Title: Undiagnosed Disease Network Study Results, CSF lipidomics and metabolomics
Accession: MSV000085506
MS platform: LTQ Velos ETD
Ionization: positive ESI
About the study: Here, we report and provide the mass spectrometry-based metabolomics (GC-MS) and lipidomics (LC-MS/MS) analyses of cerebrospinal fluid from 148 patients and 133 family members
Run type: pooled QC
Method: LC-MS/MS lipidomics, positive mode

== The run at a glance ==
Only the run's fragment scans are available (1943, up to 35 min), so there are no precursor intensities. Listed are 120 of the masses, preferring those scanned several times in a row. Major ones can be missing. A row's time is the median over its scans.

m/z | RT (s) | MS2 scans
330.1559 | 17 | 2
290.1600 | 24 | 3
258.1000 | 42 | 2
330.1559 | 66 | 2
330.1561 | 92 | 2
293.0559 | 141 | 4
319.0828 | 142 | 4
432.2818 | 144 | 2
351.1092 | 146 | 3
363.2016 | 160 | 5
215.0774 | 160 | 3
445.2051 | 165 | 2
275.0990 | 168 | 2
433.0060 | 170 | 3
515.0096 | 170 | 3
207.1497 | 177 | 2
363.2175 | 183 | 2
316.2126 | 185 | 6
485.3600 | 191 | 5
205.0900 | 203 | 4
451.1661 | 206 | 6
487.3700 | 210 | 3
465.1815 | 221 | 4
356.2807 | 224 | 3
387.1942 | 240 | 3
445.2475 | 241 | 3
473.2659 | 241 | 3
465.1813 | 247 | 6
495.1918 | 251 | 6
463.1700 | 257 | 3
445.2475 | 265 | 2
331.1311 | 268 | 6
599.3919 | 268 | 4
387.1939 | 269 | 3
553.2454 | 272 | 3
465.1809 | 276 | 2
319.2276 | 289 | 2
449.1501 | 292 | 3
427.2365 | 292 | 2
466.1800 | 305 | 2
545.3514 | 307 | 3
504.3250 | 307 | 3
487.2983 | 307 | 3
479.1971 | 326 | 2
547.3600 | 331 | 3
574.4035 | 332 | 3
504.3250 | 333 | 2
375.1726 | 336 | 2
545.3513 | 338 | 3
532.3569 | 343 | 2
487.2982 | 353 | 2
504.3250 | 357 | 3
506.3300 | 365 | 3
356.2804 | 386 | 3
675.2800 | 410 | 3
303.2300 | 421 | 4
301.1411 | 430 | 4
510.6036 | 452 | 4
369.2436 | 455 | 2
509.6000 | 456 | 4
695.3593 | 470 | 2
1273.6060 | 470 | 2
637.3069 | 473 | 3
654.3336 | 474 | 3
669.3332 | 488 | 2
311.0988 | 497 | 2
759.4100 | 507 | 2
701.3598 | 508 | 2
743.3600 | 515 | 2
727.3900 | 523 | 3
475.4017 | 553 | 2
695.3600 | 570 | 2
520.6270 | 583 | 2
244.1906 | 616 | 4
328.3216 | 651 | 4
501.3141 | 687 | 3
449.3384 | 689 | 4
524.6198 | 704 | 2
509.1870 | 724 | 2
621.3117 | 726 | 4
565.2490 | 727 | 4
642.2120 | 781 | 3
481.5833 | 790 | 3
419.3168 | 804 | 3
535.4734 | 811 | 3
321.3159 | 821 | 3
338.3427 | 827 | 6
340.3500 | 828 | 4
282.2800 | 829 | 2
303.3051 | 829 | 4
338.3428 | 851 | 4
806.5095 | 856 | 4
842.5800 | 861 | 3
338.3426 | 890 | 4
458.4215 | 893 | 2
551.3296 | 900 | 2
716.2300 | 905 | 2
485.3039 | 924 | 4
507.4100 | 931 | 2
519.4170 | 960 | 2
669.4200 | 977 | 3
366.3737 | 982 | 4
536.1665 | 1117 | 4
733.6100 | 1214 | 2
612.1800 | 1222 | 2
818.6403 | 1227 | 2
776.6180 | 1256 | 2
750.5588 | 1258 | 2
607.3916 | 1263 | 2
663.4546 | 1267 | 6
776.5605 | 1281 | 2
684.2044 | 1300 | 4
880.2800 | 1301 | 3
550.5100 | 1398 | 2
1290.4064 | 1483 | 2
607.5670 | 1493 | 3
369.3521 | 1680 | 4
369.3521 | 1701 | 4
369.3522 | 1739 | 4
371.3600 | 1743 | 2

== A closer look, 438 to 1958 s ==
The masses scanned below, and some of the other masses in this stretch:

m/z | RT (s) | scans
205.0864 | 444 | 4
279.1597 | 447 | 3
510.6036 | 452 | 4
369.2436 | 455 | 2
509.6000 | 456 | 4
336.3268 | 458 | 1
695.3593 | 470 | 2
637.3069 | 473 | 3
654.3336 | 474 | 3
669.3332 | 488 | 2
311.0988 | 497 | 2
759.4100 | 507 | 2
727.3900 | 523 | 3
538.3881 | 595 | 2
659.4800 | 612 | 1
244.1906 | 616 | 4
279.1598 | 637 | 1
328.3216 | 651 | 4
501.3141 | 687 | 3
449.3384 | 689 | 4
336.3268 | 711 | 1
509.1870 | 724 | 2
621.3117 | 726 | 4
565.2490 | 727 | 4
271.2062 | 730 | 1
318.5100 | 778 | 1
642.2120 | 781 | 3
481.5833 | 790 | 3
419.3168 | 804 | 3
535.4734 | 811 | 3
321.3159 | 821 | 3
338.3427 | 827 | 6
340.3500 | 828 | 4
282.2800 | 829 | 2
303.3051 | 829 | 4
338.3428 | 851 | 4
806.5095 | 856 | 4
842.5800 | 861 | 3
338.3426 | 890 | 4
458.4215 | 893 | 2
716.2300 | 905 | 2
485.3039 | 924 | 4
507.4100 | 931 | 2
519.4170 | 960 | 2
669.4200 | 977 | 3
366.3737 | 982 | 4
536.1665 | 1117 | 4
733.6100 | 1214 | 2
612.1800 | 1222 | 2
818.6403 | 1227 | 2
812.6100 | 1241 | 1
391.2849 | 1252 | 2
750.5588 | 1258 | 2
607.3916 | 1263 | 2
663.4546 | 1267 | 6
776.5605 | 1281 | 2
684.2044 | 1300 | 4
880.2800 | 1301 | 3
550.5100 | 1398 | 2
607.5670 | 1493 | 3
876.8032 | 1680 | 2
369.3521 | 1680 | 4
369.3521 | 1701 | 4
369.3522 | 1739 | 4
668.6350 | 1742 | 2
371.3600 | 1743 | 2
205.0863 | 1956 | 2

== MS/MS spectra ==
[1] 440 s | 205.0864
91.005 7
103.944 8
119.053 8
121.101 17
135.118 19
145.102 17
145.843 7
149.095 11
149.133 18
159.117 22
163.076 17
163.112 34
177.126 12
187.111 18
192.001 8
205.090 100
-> Tentative composition C12H13O3+. A better scan would help confirm this.

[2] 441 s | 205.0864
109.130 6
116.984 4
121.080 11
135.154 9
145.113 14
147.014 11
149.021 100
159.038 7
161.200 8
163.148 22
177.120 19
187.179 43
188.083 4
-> Tentative composition C12H13O3+. A better scan would help confirm this. Some main peaks are unassigned, so the spectrum may be mixed.

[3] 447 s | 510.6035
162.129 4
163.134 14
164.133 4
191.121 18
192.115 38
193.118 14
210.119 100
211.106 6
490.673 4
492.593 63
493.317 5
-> Precursor loses H2O to 492.593. Low-mass fragments fit 163.134 C8H19O3+. No confident formula. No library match.

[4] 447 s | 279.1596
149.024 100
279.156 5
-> Likely formula C16H22O4 ([M+H]+, ion C16H23O4+). Estimated probability 0.84. Class: Benzene and substituted derivatives.
Possible structures for C16H22O4 [M+H]+ (probability): Dibutyl phthalate, CCCCOC(=O)c1ccccc1C(=O)OCCCC: 0.34; Diisobutyl phthalate, CC(C)COC(=O)c1ccccc1C(=O)OCC(C)C: 0.05; Octyl hydrogen phthalate, CCCCCCCCOC(=O)c1ccccc1C(=O)O: 0.04; something else: 0.57
Peak formulas, by exact mass: 149.024: C8H5O3+

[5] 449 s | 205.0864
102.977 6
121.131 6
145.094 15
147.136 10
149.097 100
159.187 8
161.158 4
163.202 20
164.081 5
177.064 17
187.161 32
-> Tentative composition C12H13O3+. Estimated probability 0.81.
Possible structures for C12H12O3 [M+H]+ (probability): 4-ethyl-7-methoxycoumarin, CCc1cc(=O)oc2cc(OC)ccc12: 0.28; 7-hydroxy-4-propyl-2H-chromen-2-one, CCCc1cc(=O)oc2cc(O)ccc12: 0.06; something else: 0.66
Peak formulas, by exact mass: 149.097: C10H13O+ (C2O2 lost)

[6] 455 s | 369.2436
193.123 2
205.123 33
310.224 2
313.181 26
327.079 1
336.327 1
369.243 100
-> Tentative composition C24H33O3+. Estimated probability 0.84.
Peak formulas, by exact mass: 369.243: C24H33O3+ precursor; 313.181: C20H25O3+ (C4H8 lost); 205.123: C13H17O2+; 193.123: C12H17O2+

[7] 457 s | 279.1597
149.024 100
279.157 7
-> [M+H]+ of C16H22O4; a weak lead is Dibutyl phthalate, CCCCOC(=O)c1ccccc1C(=O)OCCCC or something close to it. Estimated probability 0.52.
Peak formulas, by exact mass: 279.157: C16H23O4+ precursor; 149.024: C8H5O3+

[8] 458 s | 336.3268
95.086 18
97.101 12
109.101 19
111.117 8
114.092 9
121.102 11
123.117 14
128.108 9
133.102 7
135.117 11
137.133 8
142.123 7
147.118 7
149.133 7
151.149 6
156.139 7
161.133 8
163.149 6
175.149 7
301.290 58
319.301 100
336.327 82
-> Composition C22H42NO+; not identified further. Estimated probability 0.99.
Peak formulas, by exact mass: 336.327: C22H42NO+ precursor; 319.301: C22H39O+ (NH3 lost); 301.290: C22H37+ (H2O + NH3 lost); 175.149: C13H19+; 163.149: C12H19+; 161.133: C12H17+; 156.139: C9H18NO+; 151.149: C11H19+; 149.133: C11H17+; 147.118: C11H15+; 142.123: C8H16NO+; 137.133: C10H17+; 135.117: C10H15+; 133.102: C10H13+; 128.108: C7H14NO+; 123.117: C9H15+; 121.102: C9H13+; 114.092: C6H12NO+; 111.117: C8H15+; 109.101: C8H13+; 97.101: C7H13+; 95.086: C7H11+

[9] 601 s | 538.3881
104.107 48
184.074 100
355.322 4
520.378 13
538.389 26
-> Lipid: LPC 19:0 (C27H56NO7P, [M+H]+).
Peak formulas, by exact mass: 538.389: C27H57NO7P+ precursor; 520.378: C27H55NO6P+ (H2O lost); 184.074: C5H15NO4P+; 104.107: C5H14NO+

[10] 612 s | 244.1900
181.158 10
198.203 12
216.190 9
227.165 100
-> Composition C13H26NO3+; not identified further. Estimated probability 0.99.
Peak formulas, by exact mass: 227.165: C13H23O3+ (NH3 lost)

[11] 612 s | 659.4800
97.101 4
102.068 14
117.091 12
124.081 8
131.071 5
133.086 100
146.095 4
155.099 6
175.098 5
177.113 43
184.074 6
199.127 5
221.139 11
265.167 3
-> Low-mass fragments fit 133.086 C6H13O3+, 131.071 C6H11O3+, 117.091 C6H13O2+. Often a marker: 133.086 (polyethylene glycol unit); isomers are possible. No confident formula. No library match.

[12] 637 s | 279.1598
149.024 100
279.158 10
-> Likely formula C16H22O4 ([M+H]+, ion C16H23O4+). Estimated probability 0.91.
Possible structures for C16H22O4 [M+H]+ (probability): Diisobutyl phthalate, CC(C)COC(=O)c1ccccc1C(=O)OCC(C)C: 0.21; Dibutyl phthalate, CCCCOC(=O)c1ccccc1C(=O)OCCCC: 0.07; Octyl hydrogen phthalate, CCCCCCCCOC(=O)c1ccccc1C(=O)O: 0.06; something else: 0.66
Peak formulas, by exact mass: 279.158: C16H23O4+ precursor; 149.024: C8H5O3+

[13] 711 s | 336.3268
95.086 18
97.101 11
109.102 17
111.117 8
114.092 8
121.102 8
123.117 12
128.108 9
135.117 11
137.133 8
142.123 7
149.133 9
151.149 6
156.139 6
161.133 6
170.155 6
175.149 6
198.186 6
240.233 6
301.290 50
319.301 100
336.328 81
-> Composition C22H42NO+; not identified further. Estimated probability 0.99.
Peak formulas, by exact mass: 336.328: C22H42NO+ precursor; 319.301: C22H39O+ (NH3 lost); 301.290: C22H37+ (H2O + NH3 lost); 240.233: C15H30NO+ (C7H12 lost); 198.186: C12H24NO+; 175.149: C13H19+; 170.155: C10H20NO+; 161.133: C12H17+; 156.139: C9H18NO+; 151.149: C11H19+; 149.133: C11H17+; 142.123: C8H16NO+; 137.133: C10H17+; 135.117: C10H15+; 128.108: C7H14NO+; 123.117: C9H15+; 121.102: C9H13+; 114.092: C6H12NO+; 111.117: C8H15+; 109.102: C8H13+; 97.101: C7H13+; 95.086: C7H11+

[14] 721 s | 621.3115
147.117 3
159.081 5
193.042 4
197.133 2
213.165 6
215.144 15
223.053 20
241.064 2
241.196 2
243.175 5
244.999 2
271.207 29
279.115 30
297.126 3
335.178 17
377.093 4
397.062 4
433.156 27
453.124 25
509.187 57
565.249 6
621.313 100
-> Likely formula C33H50O7P2 ([M+H]+, ion C33H51O7P2+). Estimated probability 0.96. Class: Benzene and substituted derivatives.
Peak formulas, by exact mass: 621.313: C33H51O7P2+ precursor; 565.249: C29H43O7P2+ (C4H8 lost); 509.187: C25H35O7P2+; 453.124: C21H27O7P2+; 433.156: C19H31O7P2+; 397.062: C17H19O7P2+; 377.093: C15H23O7P2+; 335.178: C19H28O3P+; 297.126: C15H22O4P+; 279.115: C15H20O3P+; 271.207: C19H27O+; 243.175: C17H23O+; 223.053: C11H12O3P+; 215.144: C15H19O+; 213.165: C16H21+; 159.081: C11H11O+; 147.117: C11H15+

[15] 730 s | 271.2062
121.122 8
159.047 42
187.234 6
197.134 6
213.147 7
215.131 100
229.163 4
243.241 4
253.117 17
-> Tentative composition C19H27O+. This spectrum alone may not be enough to confirm it.

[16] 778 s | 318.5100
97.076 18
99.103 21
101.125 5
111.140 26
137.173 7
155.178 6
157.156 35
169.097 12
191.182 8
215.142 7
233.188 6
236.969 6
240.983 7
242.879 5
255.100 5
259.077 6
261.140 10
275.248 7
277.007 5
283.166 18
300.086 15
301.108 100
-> Low-mass fragments fit 97.076 C5H9N2+. No confident formula. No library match.

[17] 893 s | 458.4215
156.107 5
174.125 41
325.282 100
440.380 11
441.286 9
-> Composition C27H56NO4+; not identified further. A better scan would help confirm this.

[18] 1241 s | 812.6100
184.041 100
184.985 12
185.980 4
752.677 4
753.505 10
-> A weak lead: PC 38:4, C46H84NO8P, [M+H]+. The selected precursor is its M+2 isotope peak. Estimated probability 0.56.

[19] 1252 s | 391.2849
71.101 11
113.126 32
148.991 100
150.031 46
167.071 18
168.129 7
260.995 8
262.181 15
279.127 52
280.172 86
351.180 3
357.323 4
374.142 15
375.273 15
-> Tentative composition C24H39O4+. Some main peaks are unassigned, so the spectrum may be mixed.

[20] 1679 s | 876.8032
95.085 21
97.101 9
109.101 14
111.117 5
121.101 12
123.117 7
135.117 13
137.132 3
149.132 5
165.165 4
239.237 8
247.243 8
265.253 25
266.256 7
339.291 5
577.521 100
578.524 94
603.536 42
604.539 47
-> Lipid: TG 52:2 (C55H102O6, [M+NH4]+). Sum composition; the individual chains are not resolved.
Peak formulas, by exact mass: 603.536: C39H71O4+; 577.521: C37H69O4+; 339.291: C21H39O3+; 265.253: C18H33O+; 247.243: C18H31+; 239.237: C16H31O+; 149.132: C11H17+; 135.117: C10H15+; 123.117: C9H15+; 121.101: C9H13+; 111.117: C8H15+; 109.101: C8H13+; 97.101: C7H13+; 95.085: C7H11+

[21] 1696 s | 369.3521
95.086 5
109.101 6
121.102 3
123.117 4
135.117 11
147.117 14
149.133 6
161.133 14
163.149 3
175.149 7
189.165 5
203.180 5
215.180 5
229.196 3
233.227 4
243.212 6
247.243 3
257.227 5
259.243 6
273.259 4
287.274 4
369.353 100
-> Composition C27H45+; not identified further. Estimated probability 1.00.
Peak formulas, by exact mass: 369.353: C27H45+ precursor; 287.274: C21H35+ (C6H10 lost); 273.259: C20H33+ (C7H12 lost); 259.243: C19H31+; 257.227: C19H29+; 247.243: C18H31+; 243.212: C18H27+; 233.227: C17H29+; 229.196: C17H25+; 215.180: C16H23+; 203.180: C15H23+; 189.165: C14H21+; 175.149: C13H19+; 163.149: C12H19+; 161.133: C12H17+; 149.133: C11H17+; 147.117: C11H15+; 135.117: C10H15+; 123.117: C9H15+; 121.102: C9H13+; 109.101: C8H13+; 95.086: C7H11+

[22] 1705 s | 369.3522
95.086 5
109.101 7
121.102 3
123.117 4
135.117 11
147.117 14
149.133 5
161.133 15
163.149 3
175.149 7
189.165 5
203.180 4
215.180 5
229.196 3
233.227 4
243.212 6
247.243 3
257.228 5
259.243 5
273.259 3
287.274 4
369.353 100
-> Composition C27H45+; not identified further. Estimated probability 1.00.
Peak formulas, by exact mass: 369.353: C27H45+ precursor; 287.274: C21H35+ (C6H10 lost); 273.259: C20H33+ (C7H12 lost); 259.243: C19H31+; 257.228: C19H29+; 247.243: C18H31+; 243.212: C18H27+; 233.227: C17H29+; 229.196: C17H25+; 215.180: C16H23+; 203.180: C15H23+; 189.165: C14H21+; 175.149: C13H19+; 163.149: C12H19+; 161.133: C12H17+; 149.133: C11H17+; 147.117: C11H15+; 135.117: C10H15+; 123.117: C9H15+; 121.102: C9H13+; 109.101: C8H13+; 95.086: C7H11+

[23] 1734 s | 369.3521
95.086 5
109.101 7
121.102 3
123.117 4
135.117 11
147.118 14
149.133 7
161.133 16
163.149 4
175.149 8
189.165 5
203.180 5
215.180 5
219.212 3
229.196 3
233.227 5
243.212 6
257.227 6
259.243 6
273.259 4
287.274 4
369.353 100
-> Composition C27H45+; not identified further. Estimated probability 1.00.
Peak formulas, by exact mass: 369.353: C27H45+ precursor; 287.274: C21H35+ (C6H10 lost); 273.259: C20H33+ (C7H12 lost); 259.243: C19H31+; 257.227: C19H29+; 243.212: C18H27+; 233.227: C17H29+; 229.196: C17H25+; 219.212: C16H27+; 215.180: C16H23+; 203.180: C15H23+; 189.165: C14H21+; 175.149: C13H19+; 163.149: C12H19+; 161.133: C12H17+; 149.133: C11H17+; 147.118: C11H15+; 135.117: C10H15+; 123.117: C9H15+; 121.102: C9H13+; 109.101: C8H13+; 95.086: C7H11+

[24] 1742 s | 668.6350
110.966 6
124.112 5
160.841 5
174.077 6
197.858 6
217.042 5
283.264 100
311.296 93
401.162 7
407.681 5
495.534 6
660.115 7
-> Composition C45H82NO2+; not identified further. Estimated probability 0.91.
Peak formulas, by exact mass: 311.296: C20H39O2+; 283.264: C18H35O2+

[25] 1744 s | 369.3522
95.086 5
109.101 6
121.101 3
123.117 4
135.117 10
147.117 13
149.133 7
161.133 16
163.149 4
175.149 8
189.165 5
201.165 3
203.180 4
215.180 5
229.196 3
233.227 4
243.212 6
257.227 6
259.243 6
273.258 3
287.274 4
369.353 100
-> Composition C27H45+; not identified further. Estimated probability 1.00. Class: Steroids and steroid derivatives.
Peak formulas, by exact mass: 369.353: C27H45+ precursor; 287.274: C21H35+ (C6H10 lost); 273.258: C20H33+ (C7H12 lost); 259.243: C19H31+; 257.227: C19H29+; 243.212: C18H27+; 233.227: C17H29+; 229.196: C17H25+; 215.180: C16H23+; 203.180: C15H23+; 201.165: C15H21+; 189.165: C14H21+; 175.149: C13H19+; 163.149: C12H19+; 161.133: C12H17+; 149.133: C11H17+; 147.117: C11H15+; 135.117: C10H15+; 123.117: C9H15+; 121.101: C9H13+; 109.101: C8H13+; 95.086: C7H11+

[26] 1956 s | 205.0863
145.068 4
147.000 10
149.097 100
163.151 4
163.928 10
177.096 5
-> Composition C12H13O3+; not identified further. Estimated probability 0.93.
Possible structures for C12H12O3 [M+H]+ (probability): 4-ethyl-7-methoxycoumarin, CCc1cc(=O)oc2cc(OC)ccc12: 0.19; something else: 0.81
Peak formulas, by exact mass: 149.097: C10H13O+ (C2O2 lost)

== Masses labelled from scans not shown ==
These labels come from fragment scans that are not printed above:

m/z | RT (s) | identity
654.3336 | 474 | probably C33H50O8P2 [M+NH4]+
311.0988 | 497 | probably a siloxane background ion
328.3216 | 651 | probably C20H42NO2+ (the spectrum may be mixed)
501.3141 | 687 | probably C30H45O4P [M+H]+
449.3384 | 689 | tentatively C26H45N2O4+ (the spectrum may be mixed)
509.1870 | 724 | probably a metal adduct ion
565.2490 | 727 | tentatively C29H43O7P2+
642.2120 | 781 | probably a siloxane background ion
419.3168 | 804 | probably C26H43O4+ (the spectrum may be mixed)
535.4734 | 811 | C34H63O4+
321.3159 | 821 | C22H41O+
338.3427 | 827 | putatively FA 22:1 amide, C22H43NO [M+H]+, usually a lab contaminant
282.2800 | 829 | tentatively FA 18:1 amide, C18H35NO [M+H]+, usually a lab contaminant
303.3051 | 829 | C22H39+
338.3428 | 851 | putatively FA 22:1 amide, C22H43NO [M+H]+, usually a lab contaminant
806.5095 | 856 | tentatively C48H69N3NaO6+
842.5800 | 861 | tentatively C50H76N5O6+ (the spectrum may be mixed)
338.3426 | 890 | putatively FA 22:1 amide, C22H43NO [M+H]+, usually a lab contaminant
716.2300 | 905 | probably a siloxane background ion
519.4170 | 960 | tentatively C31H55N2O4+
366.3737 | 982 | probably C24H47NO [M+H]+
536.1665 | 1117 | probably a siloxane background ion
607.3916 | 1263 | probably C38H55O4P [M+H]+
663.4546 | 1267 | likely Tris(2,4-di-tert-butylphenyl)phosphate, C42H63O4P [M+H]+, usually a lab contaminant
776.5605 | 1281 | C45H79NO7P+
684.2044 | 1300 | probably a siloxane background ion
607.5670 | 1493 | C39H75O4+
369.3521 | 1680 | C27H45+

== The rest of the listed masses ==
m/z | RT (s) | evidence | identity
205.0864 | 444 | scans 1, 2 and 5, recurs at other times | tentatively C12H13O3+ (perhaps background, or a peak's tail)
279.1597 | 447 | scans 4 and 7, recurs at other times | tentatively Dibutyl phthalate or an isomer, C16H22O4 [M+H]+, usually a lab contaminant (perhaps background, or a peak's tail)
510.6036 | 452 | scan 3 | unknown
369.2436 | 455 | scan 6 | tentatively C24H33O3+
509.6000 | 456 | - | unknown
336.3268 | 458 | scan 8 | C22H42NO+
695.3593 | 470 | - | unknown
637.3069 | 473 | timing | probably [M+H]+ of the molecule that gives 654.3336 (C33H50O8P2)
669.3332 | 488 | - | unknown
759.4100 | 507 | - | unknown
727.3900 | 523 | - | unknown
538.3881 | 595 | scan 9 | LPC 19:0, C27H56NO7P [M+H]+
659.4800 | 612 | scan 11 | unknown
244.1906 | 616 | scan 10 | C13H26NO3+
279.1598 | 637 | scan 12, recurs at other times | probably C16H22O4 [M+H]+ (perhaps background, or a peak's tail)
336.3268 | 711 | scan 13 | C22H42NO+
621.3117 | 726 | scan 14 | probably C33H50O7P2 [M+H]+
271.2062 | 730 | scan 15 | tentatively C19H27O+
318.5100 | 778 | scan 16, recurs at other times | unknown (perhaps background, or a peak's tail)
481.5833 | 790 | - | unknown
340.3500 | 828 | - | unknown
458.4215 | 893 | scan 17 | probably C27H56NO4+
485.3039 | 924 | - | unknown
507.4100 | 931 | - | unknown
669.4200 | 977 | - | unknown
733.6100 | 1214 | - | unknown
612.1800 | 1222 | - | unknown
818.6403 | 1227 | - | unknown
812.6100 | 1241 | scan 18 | perhaps an isotope peak of C46H85NO8P+
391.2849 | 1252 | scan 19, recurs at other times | tentatively C24H39O4+ (the spectrum may be mixed) (perhaps background, or a peak's tail)
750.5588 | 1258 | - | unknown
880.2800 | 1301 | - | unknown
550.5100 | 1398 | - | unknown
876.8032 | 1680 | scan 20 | TG 52:2, C55H102O6 [M+NH4]+
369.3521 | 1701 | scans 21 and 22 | C27H45+
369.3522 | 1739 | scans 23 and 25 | C27H45+
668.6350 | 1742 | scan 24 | C45H82NO2+
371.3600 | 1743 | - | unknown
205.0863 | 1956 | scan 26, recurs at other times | C12H13O3+ (perhaps background, or a peak's tail)

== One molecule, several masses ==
- At 474 s, 2 masses probably come from one molecule, C33H50O8P2: 654.3336 [M+NH4]+ and 637.3069 [M+H]+.